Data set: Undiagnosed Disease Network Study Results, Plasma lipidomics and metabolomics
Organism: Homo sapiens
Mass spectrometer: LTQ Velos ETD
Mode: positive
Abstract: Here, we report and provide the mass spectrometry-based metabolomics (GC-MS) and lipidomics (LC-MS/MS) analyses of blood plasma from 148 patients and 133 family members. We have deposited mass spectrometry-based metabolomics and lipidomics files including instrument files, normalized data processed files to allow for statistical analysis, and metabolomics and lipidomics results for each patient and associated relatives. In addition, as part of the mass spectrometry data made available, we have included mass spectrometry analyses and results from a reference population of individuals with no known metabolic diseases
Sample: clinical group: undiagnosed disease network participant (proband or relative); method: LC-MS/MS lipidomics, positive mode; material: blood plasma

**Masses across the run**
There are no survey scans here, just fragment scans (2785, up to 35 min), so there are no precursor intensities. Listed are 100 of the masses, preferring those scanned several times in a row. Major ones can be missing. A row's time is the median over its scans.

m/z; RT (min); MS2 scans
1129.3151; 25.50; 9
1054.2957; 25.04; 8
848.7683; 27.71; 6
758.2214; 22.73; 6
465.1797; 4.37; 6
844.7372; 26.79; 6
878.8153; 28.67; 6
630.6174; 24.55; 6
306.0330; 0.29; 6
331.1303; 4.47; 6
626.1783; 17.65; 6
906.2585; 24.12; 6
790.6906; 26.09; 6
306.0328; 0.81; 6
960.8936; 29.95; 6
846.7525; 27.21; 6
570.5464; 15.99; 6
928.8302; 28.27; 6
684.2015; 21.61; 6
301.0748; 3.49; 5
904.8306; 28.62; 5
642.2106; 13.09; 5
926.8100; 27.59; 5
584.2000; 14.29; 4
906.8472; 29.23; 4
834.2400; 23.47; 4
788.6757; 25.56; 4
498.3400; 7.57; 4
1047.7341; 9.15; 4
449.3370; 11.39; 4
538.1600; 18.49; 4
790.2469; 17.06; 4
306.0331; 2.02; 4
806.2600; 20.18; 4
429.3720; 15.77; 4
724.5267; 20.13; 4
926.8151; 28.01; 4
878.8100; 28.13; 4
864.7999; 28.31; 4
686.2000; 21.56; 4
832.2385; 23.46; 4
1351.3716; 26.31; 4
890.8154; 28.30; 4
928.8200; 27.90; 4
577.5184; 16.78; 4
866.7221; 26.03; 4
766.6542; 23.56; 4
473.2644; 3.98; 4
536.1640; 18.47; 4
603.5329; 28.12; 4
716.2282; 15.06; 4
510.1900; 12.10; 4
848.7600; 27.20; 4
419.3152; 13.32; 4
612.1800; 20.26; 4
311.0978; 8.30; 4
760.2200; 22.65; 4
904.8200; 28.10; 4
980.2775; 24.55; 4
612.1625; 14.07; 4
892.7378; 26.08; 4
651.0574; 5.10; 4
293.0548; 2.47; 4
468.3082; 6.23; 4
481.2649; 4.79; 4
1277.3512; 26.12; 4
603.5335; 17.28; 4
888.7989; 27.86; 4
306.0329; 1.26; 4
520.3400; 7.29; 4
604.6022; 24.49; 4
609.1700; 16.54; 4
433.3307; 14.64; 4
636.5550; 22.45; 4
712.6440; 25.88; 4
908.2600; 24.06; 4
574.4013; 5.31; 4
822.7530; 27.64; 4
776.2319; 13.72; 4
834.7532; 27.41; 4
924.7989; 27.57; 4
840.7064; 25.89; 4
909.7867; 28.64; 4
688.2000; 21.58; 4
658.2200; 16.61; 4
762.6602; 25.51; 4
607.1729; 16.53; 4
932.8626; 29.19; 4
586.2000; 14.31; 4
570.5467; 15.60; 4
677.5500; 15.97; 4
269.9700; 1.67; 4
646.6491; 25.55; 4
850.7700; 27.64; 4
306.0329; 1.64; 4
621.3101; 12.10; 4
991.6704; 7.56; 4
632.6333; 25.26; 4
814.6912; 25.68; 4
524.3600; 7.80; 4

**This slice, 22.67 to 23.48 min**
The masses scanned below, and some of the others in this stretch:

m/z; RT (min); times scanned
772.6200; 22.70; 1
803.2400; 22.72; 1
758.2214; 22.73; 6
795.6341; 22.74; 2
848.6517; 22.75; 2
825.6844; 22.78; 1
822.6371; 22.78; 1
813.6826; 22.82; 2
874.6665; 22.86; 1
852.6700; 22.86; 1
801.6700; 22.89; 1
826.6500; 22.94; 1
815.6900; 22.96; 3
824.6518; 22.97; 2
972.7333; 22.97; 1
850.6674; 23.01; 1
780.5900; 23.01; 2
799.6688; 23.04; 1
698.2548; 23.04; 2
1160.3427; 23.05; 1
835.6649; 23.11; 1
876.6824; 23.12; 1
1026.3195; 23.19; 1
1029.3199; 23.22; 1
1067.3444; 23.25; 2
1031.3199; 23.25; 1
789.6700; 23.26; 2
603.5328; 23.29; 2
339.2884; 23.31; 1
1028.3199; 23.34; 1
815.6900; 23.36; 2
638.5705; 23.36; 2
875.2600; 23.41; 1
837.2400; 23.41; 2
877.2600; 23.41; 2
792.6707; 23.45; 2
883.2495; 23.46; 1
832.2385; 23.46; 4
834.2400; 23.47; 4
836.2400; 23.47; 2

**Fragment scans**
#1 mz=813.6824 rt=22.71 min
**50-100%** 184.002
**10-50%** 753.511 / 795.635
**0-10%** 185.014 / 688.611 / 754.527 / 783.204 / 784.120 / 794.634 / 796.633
Tentative composition C47H94N2O6P+. A better scan would help confirm this.

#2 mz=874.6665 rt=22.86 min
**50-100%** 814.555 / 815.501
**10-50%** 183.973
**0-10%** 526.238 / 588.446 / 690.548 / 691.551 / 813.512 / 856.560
Tentative composition C52H93NO7P+. A better scan would help confirm this. Some main peaks are unassigned, so the spectrum may be mixed.

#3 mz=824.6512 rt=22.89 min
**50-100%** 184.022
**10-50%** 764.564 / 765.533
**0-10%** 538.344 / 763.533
Tentative composition C48H91NO7P+. Some main peaks are unassigned, so the spectrum may be mixed.

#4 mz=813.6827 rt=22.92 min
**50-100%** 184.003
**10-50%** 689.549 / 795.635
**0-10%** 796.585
Tentative composition C47H94N2O6P+.

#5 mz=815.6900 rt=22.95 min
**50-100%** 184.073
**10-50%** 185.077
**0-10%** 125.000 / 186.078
A weak lead: SM 42:2;O2, C47H93N2O6P, [M+H]+. The selected precursor is its M+2 isotope peak. Confidence 0.62.

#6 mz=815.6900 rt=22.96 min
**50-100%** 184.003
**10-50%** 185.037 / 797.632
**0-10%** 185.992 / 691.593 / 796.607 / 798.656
Tentative composition C47H94N2O6P+. The selected precursor is its M+2 isotope peak.

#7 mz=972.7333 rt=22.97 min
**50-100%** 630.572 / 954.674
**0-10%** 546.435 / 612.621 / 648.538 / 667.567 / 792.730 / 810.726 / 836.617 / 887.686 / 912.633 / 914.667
Composition C54H102NO13+; not identified further. A better scan would help confirm this. Some main peaks are unassigned, so the spectrum may be mixed.

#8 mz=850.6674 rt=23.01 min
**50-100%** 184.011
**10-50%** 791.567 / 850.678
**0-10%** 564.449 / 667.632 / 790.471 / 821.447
Tentative composition C50H93NO7P+. A better scan would help confirm this. Some main peaks are unassigned, so the spectrum may be mixed.

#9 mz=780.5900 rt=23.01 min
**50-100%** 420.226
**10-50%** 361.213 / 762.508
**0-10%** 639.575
A weak lead: PE 40:3, C45H84NO8P, [M+H-H2O]+. A better scan would help confirm this. Confidence 0.58.
Peaks: m/z 361.213 C18H34O5P+

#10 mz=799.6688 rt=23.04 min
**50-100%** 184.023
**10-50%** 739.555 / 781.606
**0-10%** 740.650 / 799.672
Tentative composition C46H92N2O6P+. A better scan would help confirm this.

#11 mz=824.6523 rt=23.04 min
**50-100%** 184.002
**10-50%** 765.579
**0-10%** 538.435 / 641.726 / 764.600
Likely formula C48H90NO7P ([M+H]+, ion C48H91NO7P+). A better scan would help confirm this. Confidence 0.75.
Peaks: m/z 765.579 C45H82O7P+ (C3H9N lost)

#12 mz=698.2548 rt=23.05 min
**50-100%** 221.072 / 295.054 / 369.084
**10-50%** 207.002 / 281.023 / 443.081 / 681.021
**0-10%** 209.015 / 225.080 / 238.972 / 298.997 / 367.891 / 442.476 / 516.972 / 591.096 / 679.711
Reads as siloxane background ion. A better scan would help confirm this. Confidence 0.93.

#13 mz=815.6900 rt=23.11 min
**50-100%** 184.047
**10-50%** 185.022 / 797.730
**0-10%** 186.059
Tentative composition C47H94N2O6P+. The selected precursor is its M+2 isotope peak.

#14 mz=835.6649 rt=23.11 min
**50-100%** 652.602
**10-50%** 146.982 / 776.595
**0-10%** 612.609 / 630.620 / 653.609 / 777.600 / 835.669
Lipid SM 42:2;O2 (C47H93N2O6P, [M+Na]+); chains and positions are not fixed. Confidence 0.94.
Peaks: m/z 146.982 C2H5NaO4P+; m/z 776.595 C44H84NNaO6P+ (C3H9N lost); m/z 835.669 C47H93N2NaO6P+ precursor

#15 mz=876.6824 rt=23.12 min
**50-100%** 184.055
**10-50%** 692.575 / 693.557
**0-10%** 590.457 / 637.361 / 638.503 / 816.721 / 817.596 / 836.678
Tentative composition C52H95NO7P+. A better scan would help confirm this. Some main peaks are unassigned, so the spectrum may be mixed.

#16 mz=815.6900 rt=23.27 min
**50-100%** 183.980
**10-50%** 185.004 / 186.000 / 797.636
A weak lead: SM 42:2;O2, C47H93N2O6P, [M+H]+. The selected precursor is its M+2 isotope peak. Confidence 0.56.

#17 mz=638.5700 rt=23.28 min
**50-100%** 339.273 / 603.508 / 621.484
Tentative composition C39H76NO5+. A better scan would help confirm this. Some main peaks are unassigned, so the spectrum may be mixed.

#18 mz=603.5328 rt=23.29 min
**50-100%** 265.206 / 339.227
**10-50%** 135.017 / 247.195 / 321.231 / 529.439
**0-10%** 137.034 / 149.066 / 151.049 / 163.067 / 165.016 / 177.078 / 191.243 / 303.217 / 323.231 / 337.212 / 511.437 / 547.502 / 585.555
Composition C39H71O4+; not identified further. A better scan would help confirm this. Some main peaks are unassigned, so the spectrum may be mixed.

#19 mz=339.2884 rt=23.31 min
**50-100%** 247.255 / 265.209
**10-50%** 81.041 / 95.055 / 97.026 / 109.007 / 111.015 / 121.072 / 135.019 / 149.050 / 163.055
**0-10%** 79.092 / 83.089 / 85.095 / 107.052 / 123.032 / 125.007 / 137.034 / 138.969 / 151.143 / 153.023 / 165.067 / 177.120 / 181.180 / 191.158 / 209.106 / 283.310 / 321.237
Tentative composition C21H39O3+. A better scan would help confirm this. Some main peaks are unassigned, so the spectrum may be mixed.

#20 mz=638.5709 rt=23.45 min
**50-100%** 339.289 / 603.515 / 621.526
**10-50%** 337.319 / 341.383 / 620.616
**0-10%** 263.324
Composition C39H76NO5+; not identified further. Some main peaks are unassigned, so the spectrum may be mixed.

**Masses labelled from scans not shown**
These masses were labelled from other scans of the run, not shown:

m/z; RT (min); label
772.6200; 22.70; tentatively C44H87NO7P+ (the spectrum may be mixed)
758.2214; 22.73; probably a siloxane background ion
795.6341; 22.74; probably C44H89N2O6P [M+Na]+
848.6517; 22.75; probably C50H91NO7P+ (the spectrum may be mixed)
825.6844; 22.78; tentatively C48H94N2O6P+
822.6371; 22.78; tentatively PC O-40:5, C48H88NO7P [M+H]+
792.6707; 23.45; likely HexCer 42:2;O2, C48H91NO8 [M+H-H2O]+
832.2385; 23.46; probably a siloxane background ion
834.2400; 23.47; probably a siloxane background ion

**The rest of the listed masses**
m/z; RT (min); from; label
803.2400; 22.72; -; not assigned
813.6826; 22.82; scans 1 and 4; tentatively C47H94N2O6P+
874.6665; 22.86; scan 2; tentatively C52H93NO7P+ (the spectrum may be mixed)
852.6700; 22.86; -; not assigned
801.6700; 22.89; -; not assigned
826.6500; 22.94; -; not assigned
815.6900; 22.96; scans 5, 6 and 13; perhaps an isotope peak of C47H94N2O6P+
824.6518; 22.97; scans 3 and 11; probably C48H90NO7P [M+H]+
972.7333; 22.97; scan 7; probably C54H102NO13+ (the spectrum may be mixed)
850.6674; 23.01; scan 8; tentatively C50H93NO7P+ (the spectrum may be mixed)
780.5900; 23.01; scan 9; tentatively PE 40:3, C45H84NO8P [M+H-H2O]+
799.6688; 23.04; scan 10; tentatively C46H92N2O6P+
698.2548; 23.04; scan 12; probably a siloxane background ion
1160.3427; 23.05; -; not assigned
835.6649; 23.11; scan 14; SM 42:2;O2, C47H93N2O6P [M+Na]+
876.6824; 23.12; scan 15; tentatively C52H95NO7P+ (the spectrum may be mixed)
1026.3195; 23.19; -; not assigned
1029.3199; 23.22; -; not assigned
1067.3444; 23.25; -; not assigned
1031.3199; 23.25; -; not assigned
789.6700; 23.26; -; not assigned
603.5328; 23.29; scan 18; probably C39H71O4+ (the spectrum may be mixed)
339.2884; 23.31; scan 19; tentatively C21H39O3+ (the spectrum may be mixed)
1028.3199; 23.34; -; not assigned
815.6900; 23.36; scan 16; perhaps an isotope peak of C47H94N2O6P+
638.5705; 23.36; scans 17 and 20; tentatively C39H76NO5+ (the spectrum may be mixed)
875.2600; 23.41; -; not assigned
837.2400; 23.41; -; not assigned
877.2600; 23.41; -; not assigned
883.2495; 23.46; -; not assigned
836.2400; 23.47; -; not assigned